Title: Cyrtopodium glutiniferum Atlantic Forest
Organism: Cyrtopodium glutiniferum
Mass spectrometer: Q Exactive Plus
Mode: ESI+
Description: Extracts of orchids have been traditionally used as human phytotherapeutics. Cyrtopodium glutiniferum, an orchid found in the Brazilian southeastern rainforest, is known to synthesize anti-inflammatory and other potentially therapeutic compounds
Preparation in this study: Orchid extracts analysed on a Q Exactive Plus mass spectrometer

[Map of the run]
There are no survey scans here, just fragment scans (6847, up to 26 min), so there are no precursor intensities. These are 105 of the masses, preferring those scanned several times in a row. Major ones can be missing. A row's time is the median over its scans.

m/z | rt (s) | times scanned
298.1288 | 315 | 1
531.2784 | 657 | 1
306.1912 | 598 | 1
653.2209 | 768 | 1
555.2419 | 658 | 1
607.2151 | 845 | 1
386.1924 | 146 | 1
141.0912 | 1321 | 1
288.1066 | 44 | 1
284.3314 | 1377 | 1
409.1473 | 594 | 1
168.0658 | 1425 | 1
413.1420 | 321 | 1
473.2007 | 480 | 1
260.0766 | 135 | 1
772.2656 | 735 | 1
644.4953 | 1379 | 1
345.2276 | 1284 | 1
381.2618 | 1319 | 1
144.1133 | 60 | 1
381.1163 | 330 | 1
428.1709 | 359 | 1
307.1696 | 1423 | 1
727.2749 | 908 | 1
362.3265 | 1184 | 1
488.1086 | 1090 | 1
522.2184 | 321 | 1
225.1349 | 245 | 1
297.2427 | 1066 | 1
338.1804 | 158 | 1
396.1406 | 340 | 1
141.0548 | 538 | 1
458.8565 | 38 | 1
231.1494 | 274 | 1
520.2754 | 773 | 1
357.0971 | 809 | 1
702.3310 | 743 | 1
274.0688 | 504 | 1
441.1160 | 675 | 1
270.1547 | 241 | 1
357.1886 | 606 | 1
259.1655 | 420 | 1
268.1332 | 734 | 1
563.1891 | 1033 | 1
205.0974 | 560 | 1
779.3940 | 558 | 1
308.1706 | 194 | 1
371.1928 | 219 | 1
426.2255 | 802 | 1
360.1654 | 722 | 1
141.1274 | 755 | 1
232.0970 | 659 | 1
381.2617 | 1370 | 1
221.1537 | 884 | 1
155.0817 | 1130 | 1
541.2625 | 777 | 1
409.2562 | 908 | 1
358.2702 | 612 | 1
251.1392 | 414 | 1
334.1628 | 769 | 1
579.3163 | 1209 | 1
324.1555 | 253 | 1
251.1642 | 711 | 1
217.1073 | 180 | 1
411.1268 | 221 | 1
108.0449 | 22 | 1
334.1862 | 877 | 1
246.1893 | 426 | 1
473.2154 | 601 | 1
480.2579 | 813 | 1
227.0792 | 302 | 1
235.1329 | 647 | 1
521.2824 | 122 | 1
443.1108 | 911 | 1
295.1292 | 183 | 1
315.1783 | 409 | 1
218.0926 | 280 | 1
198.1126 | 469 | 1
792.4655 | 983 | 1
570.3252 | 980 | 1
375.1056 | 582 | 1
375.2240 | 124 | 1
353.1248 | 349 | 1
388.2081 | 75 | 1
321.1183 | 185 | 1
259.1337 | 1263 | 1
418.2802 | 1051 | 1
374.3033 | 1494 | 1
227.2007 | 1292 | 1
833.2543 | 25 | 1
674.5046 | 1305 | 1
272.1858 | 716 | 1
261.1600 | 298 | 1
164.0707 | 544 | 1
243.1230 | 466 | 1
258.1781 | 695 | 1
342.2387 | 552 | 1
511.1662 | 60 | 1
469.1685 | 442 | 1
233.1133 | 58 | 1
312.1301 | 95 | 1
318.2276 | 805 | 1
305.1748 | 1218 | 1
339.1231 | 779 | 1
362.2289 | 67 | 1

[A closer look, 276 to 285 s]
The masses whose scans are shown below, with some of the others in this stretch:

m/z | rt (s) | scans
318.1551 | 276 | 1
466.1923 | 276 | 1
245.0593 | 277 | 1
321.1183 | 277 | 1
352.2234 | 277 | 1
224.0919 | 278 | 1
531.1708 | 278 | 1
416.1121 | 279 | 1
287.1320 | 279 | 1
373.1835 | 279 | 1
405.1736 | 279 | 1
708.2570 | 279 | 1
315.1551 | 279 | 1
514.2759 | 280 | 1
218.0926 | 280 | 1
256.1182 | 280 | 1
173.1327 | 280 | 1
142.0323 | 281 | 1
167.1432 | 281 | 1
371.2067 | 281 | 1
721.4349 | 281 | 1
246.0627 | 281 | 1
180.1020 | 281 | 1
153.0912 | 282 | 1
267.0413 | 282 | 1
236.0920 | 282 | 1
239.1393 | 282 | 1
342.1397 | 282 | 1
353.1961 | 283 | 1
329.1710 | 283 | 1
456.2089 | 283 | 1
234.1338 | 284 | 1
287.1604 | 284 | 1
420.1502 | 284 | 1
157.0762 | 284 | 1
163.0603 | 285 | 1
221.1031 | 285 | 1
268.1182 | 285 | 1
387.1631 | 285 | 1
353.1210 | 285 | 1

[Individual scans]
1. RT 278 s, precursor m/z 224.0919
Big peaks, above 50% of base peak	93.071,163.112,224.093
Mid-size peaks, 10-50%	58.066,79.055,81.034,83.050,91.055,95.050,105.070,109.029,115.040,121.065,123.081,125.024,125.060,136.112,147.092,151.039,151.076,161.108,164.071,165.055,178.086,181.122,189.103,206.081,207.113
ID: Ion C11H14NO4+, likely [M+H]+ of C11H13NO4; structure open.
Annotated peaks:
- 58.066 = C3H8N+
- 79.055 = C6H7+
- 81.034 = C5H5O+
- 83.050 = C5H7O+
- 91.055 = C7H7+
- 93.071 = C7H9+
- 95.050 = C6H7O+
- 105.070 = C8H9+
- 109.029 = C6H5O2+
- 115.040 = C5H7O3+
- 121.065 = C8H9O+
- 123.081 = C8H11O+
- 125.024 = C6H5O3+ (C5H9NO lost)
- 125.060 = C7H9O2+ (C4H5NO2 lost)
- 136.112 = C9H14N+ (C2O4 lost)
- 151.039 = C8H7O3+ (C3H7NO lost)
- 151.076 = C9H11O2+ (C2H3NO2 lost)
- 164.071 = C9H10NO2+ (C2H4O2 lost)
- 165.055 = C9H9O3+ (C2H5NO lost)
- 178.086 = C10H12NO2+ (CH2O2 lost)
- 206.081 = C11H12NO3+ (H2O lost)
- 224.093 = C11H14NO4+ precursor

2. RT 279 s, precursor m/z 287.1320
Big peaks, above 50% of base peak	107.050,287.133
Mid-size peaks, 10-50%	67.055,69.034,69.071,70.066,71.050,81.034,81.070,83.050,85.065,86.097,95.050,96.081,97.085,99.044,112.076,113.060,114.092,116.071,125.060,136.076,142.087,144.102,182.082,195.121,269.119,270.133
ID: Low-mass fragments fit 125.060 C7H9O2+, 116.071 C5H10NO2+, 113.060 C6H9O2+, 107.050 C7H7O+, 99.044 C5H7O2+, 96.081 C6H10N+, 95.050 C6H7O+, 86.097 C5H12N+, 85.065 C5H9O+, 83.050 C5H7O+, 81.070 C6H9+, 81.034 C5H5O+, 71.050 C4H7O+, 70.066 C4H8N+, 69.071 C5H9+, 69.034 C4H5O+, 67.055 C5H7+.

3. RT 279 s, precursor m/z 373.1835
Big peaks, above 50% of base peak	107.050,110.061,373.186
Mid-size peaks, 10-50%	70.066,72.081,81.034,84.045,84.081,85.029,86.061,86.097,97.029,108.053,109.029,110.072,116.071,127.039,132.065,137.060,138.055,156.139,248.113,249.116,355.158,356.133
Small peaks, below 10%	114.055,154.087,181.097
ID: Formula candidates: C14H25N6O6+ 0.31. Low-mass fragments fit 156.139 C9H18NO+, 154.087 C8H12NO2+, 127.039 C6H7O3+, 116.071 C5H10NO2+, 114.055 C5H8NO2+, 110.072 C5H8N3+, 110.061 C6H8NO+, 109.029 C6H5O2+, 107.050 C7H7O+, 97.029 C5H5O2+, 86.097 C5H12N+, 86.061 C4H8NO+, 85.029 C4H5O2+, 84.081 C5H10N+, 84.045 C4H6NO+, 81.034 C5H5O+, 72.081 C4H10N+, 70.066 C4H8N+.

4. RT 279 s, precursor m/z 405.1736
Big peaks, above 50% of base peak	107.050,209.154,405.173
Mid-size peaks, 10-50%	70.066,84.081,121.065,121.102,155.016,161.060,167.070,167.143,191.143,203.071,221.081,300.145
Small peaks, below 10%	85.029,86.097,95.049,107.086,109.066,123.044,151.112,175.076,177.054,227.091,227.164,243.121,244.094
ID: Low-mass fragments fit 151.112 C10H15O+, 121.102 C9H13+, 121.065 C8H9O+, 107.086 C8H11+, 107.050 C7H7O+, 95.049 C6H7O+, 86.097 C5H12N+, 85.029 C4H5O2+, 84.081 C5H10N+, 70.066 C4H8N+.

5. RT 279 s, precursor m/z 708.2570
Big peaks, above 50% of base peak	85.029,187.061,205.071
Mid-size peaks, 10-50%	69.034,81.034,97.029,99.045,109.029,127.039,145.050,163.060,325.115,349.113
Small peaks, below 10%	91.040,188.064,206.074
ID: Ion C26H46NO21+, likely [M+NH4]+ of C26H42O21; structure open. Class: Organooxygen compounds.
Annotated peaks:
- 69.034 = C4H5O+
- 81.034 = C5H5O+
- 85.029 = C4H5O2+
- 91.040 = C3H7O3+
- 97.029 = C5H5O2+
- 99.045 = C5H7O2+
- 109.029 = C6H5O2+
- 127.039 = C6H7O3+
- 145.050 = C6H9O4+
- 163.060 = C6H11O5+
- 187.061 = C8H11O5+
- 205.071 = C8H13O6+
- 325.115 = C12H21O10+

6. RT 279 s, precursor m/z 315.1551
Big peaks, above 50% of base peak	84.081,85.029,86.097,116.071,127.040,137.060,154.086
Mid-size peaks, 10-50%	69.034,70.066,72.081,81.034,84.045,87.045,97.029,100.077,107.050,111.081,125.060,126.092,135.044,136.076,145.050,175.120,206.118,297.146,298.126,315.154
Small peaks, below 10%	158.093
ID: Best ion formula, uncertain: C14H23N2O6+.
Annotated peaks:
- 69.034 = C4H5O+
- 70.066 = C4H8N+
- 72.081 = C4H10N+
- 81.034 = C5H5O+
- 84.045 = C4H6NO+
- 84.081 = C5H10N+
- 85.029 = C4H5O2+
- 86.097 = C5H12N+
- 87.045 = C4H7O2+
- 97.029 = C5H5O2+
- 100.077 = C5H10NO+
- 107.050 = C7H7O+
- 111.081 = C7H11O+
- 116.071 = C5H10NO2+
- 125.060 = C7H9O2+
- 126.092 = C7H12NO+
- 127.040 = C6H7O3+
- 135.044 = C8H7O2+
- 136.076 = C8H10NO+
- 137.060 = C8H9O2+
- 145.050 = C6H9O4+
- 154.086 = C8H12NO2+
- 206.118 = C12H16NO2+
- 297.146 = C14H21N2O5+ (H2O lost)
- 315.154 = C14H23N2O6+ precursor

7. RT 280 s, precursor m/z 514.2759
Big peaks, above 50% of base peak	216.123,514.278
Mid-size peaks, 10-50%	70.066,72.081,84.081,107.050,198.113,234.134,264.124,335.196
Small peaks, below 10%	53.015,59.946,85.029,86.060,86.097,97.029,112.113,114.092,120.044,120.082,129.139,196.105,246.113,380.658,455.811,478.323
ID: Low-mass fragments fit 129.139 C7H17N2+, 114.092 C6H12NO+, 112.113 C7H14N+, 107.050 C7H7O+, 97.029 C5H5O2+, 86.097 C5H12N+, 86.060 C4H8NO+, 85.029 C4H5O2+, 84.081 C5H10N+, 72.081 C4H10N+.

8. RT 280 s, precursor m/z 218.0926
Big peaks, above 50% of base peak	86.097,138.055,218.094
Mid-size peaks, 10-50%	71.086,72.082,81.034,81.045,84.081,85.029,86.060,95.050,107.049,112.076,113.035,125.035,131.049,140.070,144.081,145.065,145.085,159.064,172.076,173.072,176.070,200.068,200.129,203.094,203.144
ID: Ion C11H12N3O2+, likely [M+H]+ of C11H11N3O2; structure open.

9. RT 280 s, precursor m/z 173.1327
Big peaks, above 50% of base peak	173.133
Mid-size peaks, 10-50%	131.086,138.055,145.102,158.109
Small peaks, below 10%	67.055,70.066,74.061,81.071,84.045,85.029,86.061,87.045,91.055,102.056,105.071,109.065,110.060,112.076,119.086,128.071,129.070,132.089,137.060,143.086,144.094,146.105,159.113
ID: The ion is C13H17+.
Annotated peaks:
- 67.055 = C5H7+
- 81.071 = C6H9+ (C7H8 lost)
- 91.055 = C7H7+ (C6H10 lost)
- 105.071 = C8H9+ (C5H8 lost)
- 119.086 = C9H11+ (C4H6 lost)
- 129.070 = C10H9+ (C3H8 lost)
- 131.086 = C10H11+ (C3H6 lost)
- 143.086 = C11H11+ (C2H6 lost)
- 144.094 = C11H12+•
- 145.102 = C11H13+ (C2H4 lost)
- 158.109 = C12H14+•
- 173.133 = C13H17+ precursor

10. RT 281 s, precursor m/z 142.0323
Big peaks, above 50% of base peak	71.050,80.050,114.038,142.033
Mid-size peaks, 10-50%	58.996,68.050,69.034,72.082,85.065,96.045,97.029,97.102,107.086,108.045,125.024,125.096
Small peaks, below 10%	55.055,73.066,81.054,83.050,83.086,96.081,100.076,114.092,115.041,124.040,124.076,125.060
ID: The ion is C6H8NOS+.
Annotated peaks:
- 55.055 = C4H7+ (C2HNOS lost)
- 58.996 = C2H3S+ (C4H5NO lost)
- 68.050 = C4H6N+ (C2H2OS lost)
- 69.034 = C4H5O+ (C2H3NS lost)
- 71.050 = C4H7O+ (C2HNS lost)
- 80.050 = C5H6N+ (CH2OS lost)
- 83.050 = C5H7O+ (CHNS lost)
- 96.045 = C5H6NO+ (CH2S lost)
- 108.045 = C6H6NO+ (H2S lost)
- 114.038 = C5H8NS+ (CO lost)
- 142.033 = C6H8NOS+ precursor

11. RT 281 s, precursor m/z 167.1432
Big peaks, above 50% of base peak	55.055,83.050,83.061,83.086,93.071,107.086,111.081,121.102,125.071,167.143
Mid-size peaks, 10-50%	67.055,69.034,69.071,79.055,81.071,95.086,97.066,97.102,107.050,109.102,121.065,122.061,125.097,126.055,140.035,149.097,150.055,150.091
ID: The ion is C11H19O+.
Annotated peaks:
- 55.055 = C4H7+
- 67.055 = C5H7+
- 69.034 = C4H5O+ (C7H14 lost)
- 69.071 = C5H9+ (C6H10O lost)
- 79.055 = C6H7+ (C5H12O lost)
- 81.071 = C6H9+ (C5H10O lost)
- 83.050 = C5H7O+ (C6H12 lost)
- 83.086 = C6H11+ (C5H8O lost)
- 93.071 = C7H9+ (C4H10O lost)
- 95.086 = C7H11+ (C4H8O lost)
- 97.066 = C6H9O+ (C5H10 lost)
- 97.102 = C7H13+ (C4H6O lost)
- 107.086 = C8H11+ (C3H8O lost)
- 109.102 = C8H13+ (C3H6O lost)
- 111.081 = C7H11O+ (C4H8 lost)
- 121.102 = C9H13+ (C2H6O lost)
- 125.097 = C8H13O+ (C3H6 lost)
- 167.143 = C11H19O+ precursor

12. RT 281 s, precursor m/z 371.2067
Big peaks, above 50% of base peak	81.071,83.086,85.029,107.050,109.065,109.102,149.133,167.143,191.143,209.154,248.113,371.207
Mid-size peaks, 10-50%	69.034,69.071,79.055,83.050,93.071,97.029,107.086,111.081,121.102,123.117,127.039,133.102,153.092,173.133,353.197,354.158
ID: The ion is C19H31O7+.
Annotated peaks:
- 69.034 = C4H5O+
- 69.071 = C5H9+
- 79.055 = C6H7+
- 81.071 = C6H9+
- 83.050 = C5H7O+
- 83.086 = C6H11+
- 85.029 = C4H5O2+
- 93.071 = C7H9+
- 97.029 = C5H5O2+
- 107.050 = C7H7O+
- 107.086 = C8H11+
- 109.065 = C7H9O+
- 109.102 = C8H13+
- 111.081 = C7H11O+
- 121.102 = C9H13+
- 123.117 = C9H15+
- 127.039 = C6H7O3+
- 133.102 = C10H13+
- 149.133 = C11H17+
- 153.092 = C9H13O2+
- 167.143 = C11H19O+
- 173.133 = C13H17+
- 191.143 = C13H19O+
- 209.154 = C13H21O2+
- 353.197 = C19H29O6+ (H2O lost)
- 371.207 = C19H31O7+ precursor

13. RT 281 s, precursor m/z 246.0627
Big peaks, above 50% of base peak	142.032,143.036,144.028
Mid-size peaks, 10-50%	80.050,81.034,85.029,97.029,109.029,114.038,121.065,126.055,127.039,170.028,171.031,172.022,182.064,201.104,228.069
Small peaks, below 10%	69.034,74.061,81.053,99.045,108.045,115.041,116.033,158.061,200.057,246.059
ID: Best ion formula, uncertain: C9H13N2O4S+. The selected precursor is its M+1 isotope peak.

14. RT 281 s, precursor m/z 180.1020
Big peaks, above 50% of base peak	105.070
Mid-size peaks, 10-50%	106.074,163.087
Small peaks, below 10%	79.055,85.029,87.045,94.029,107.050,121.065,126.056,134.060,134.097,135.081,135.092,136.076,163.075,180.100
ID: The ion is C10H14NO2+.
Annotated peaks:
- 79.055 = C6H7+
- 85.029 = C4H5O2+ (C6H9N lost)
- 87.045 = C4H7O2+ (C6H7N lost)
- 94.029 = C5H4NO+ (C5H10O lost)
- 105.070 = C8H9+ (C2H5NO2 lost)
- 107.050 = C7H7O+ (C3H7NO lost)
- 121.065 = C8H9O+ (C2H5NO lost)
- 126.056 = C6H8NO2+ (C4H6 lost)
- 134.060 = C8H8NO+ (C2H6O lost)
- 134.097 = C9H12N+ (CH2O2 lost)
- 135.081 = C9H11O+ (CH3NO lost)
- 136.076 = C8H10NO+ (C2H4O lost)
- 163.075 = C10H11O2+ (NH3 lost)

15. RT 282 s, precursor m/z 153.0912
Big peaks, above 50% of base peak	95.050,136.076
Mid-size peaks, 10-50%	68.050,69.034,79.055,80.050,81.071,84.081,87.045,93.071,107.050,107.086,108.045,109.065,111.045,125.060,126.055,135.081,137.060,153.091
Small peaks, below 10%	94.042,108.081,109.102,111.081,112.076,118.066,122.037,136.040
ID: Losses from the precursor: H2O to 135.081, CH2O2 to 107.086, C2H6O to 107.050, C2H4O2 to 93.071. Low-mass fragments fit 135.081 C9H11O+, 125.060 C7H9O2+, 112.076 C6H10NO+, 111.081 C7H11O+, 111.045 C6H7O2+, 109.102 C8H13+, 109.065 C7H9O+, 108.081 C7H10N+, 108.045 C6H6NO+, 107.086 C8H11+, 107.050 C7H7O+, 95.050 C6H7O+, 93.071 C7H9+, 87.045 C4H7O2+, 84.081 C5H10N+, 81.071 C6H9+, 80.050 C5H6N+, 79.055 C6H7+, 69.034 C4H5O+.

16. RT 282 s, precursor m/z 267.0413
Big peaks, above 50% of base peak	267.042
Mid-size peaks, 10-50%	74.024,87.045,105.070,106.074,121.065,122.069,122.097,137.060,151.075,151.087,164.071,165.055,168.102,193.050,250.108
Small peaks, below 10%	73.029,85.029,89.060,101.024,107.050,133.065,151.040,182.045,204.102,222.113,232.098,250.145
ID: Ion C9H12N2NaO4S+, likely [M+Na]+ of C9H12N2O4S; structure open. Class: Carboxylic acids and derivatives. This ion alone may not settle the call.
Annotated peaks:
- 73.029 = C3H5O2+
- 74.024 = C2H4NO2+
- 85.029 = C4H5O2+
- 87.045 = C4H7O2+
- 89.060 = C4H9O2+
- 101.024 = C4H5O3+
- 105.070 = C8H9+
- 107.050 = C7H7O+
- 121.065 = C8H9O+
- 122.097 = C8H12N+
- 133.065 = C9H9O+
- 137.060 = C8H9O2+
- 151.040 = C8H7O3+
- 151.087 = C8H11N2O+
- 164.071 = C9H10NO2+
- 165.055 = C9H9O3+
- 182.045 = C8H8NO4+ (CH4NNaS lost)
- 267.042 = C9H12N2NaO4S+ precursor

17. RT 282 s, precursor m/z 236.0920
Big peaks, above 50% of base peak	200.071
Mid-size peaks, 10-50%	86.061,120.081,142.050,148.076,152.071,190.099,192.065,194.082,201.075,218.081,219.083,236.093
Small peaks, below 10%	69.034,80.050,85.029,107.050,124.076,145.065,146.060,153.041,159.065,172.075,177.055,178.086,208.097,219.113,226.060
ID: Ion C12H14NO4+, likely [M+H]+ of C12H13NO4; structure open.
Annotated peaks:
- 69.034 = C4H5O+
- 80.050 = C5H6N+
- 85.029 = C4H5O2+
- 86.061 = C4H8NO+
- 107.050 = C7H7O+
- 120.081 = C8H10N+
- 124.076 = C7H10NO+
- 142.050 = C6H8NO3+ (C6H6O lost)
- 145.065 = C10H9O+ (C2H5NO3 lost)
- 146.060 = C9H8NO+ (C3H6O3 lost)
- 148.076 = C9H10NO+ (C3H4O3 lost)
- 152.071 = C8H10NO2+ (C4H4O2 lost)
- 159.065 = C7H11O4+ (C5H3N lost)
- 177.055 = C10H9O3+ (C2H5NO lost)
- 178.086 = C10H12NO2+ (C2H2O2 lost)
- 192.065 = C10H10NO3+ (C2H4O lost)
- 194.082 = C10H12NO3+ (C2H2O lost)
- 200.071 = C12H10NO2+ (2 H2O lost)
- 208.097 = C11H14NO3+ (CO lost)
- 236.093 = C12H14NO4+ precursor

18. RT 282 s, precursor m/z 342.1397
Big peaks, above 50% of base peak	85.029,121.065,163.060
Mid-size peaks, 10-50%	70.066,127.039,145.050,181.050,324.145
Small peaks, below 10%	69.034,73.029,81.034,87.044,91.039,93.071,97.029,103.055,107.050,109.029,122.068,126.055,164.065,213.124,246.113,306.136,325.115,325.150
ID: Best ion formula, uncertain: C12H24NO10+.
Annotated peaks:
- 69.034 = C4H5O+
- 73.029 = C3H5O2+
- 81.034 = C5H5O+
- 85.029 = C4H5O2+
- 87.044 = C4H7O2+
- 91.039 = C3H7O3+
- 93.071 = C7H9+
- 97.029 = C5H5O2+
- 103.055 = C8H7+
- 107.050 = C7H7O+
- 109.029 = C6H5O2+
- 121.065 = C8H9O+
- 127.039 = C6H7O3+
- 145.050 = C6H9O4+
- 163.060 = C6H11O5+
- 181.050 = C9H9O4+
- 325.115 = C12H21O10+ (NH3 lost)

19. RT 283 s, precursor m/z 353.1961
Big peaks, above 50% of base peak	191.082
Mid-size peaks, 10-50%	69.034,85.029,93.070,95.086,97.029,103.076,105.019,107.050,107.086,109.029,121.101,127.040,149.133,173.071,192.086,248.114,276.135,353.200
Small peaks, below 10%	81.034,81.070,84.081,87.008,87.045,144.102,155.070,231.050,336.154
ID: The ion is C19H29O6+. This ion alone may not settle the call.
Annotated peaks:
- 69.034 = C4H5O+
- 81.034 = C5H5O+
- 81.070 = C6H9+
- 85.029 = C4H5O2+
- 87.008 = C3H3O3+
- 87.045 = C4H7O2+
- 93.070 = C7H9+
- 95.086 = C7H11+
- 97.029 = C5H5O2+
- 103.076 = C5H11O2+
- 105.019 = C3H5O4+
- 107.050 = C7H7O+
- 107.086 = C8H11+
- 109.029 = C6H5O2+
- 121.101 = C9H13+
- 127.040 = C6H7O3+
- 149.133 = C11H17+
- 155.070 = C8H11O3+
- 353.200 = C19H29O6+ precursor

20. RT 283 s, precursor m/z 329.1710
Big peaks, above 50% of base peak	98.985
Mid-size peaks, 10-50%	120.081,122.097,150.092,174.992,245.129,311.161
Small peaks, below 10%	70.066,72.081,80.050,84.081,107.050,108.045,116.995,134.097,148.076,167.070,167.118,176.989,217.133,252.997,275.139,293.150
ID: Ion C15H25N2O6+, likely [M+H]+ of C15H24N2O6; structure open.

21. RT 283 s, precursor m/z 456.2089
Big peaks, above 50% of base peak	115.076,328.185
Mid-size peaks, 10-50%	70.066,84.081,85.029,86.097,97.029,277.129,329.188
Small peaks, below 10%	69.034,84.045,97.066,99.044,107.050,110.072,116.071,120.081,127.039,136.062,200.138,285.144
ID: Best ion formula, uncertain: C18H34NO12+. A better scan would help confirm this.
Annotated peaks:
- 69.034 = C4H5O+
- 85.029 = C4H5O2+
- 97.029 = C5H5O2+
- 97.066 = C6H9O+
- 99.044 = C5H7O2+
- 107.050 = C7H7O+
- 115.076 = C6H11O2+
- 127.039 = C6H7O3+
- 277.129 = C12H21O7+

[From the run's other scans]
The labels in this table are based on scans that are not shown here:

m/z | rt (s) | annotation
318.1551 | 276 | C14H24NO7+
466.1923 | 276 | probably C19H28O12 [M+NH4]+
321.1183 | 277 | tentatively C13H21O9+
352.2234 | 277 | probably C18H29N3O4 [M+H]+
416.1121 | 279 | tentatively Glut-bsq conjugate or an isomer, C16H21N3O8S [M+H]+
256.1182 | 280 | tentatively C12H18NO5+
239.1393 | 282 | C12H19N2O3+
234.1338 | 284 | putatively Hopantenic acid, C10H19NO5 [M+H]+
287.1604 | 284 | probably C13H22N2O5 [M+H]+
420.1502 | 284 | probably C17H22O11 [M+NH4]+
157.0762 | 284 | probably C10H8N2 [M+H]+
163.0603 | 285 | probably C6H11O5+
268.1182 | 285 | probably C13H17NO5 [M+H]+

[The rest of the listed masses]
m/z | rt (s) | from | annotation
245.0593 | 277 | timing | probably [M+H]+ of the molecule that gives 267.0413 (C9H12N2O4S)
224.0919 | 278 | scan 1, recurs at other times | probably C11H13NO4 [M+H]+ (perhaps background, or a peak's tail)
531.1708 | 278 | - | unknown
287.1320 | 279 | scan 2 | unknown
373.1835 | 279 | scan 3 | unknown
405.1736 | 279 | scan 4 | unknown
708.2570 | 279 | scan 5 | probably C26H42O21 [M+NH4]+
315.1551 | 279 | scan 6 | tentatively C14H23N2O6+
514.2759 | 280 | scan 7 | unknown
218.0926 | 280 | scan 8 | probably C11H11N3O2 [M+H]+
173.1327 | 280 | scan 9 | C13H17+
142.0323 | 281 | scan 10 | C6H8NOS+
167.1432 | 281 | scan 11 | C11H19O+
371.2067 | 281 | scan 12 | C19H31O7+
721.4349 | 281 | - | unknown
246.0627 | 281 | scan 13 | perhaps an isotope peak of C9H13N2O4S+
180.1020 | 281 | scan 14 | C10H14NO2+
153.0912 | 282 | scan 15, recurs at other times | unknown (perhaps background, or a peak's tail)
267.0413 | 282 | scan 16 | probably C9H12N2O4S [M+Na]+
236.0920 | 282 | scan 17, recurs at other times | probably C12H13NO4 [M+H]+ (perhaps background, or a peak's tail)
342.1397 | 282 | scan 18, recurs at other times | tentatively C12H24NO10+ (perhaps background, or a peak's tail)
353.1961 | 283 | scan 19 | probably C19H29O6+
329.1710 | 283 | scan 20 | probably C15H24N2O6 [M+H]+
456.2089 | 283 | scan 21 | tentatively C18H34NO12+
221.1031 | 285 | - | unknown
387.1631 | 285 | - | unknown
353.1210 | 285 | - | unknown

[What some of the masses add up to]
- At 282 s, 2 masses probably come from one molecule, C9H12N2O4S: 267.0413 [M+Na]+ and 245.0593 [M+H]+.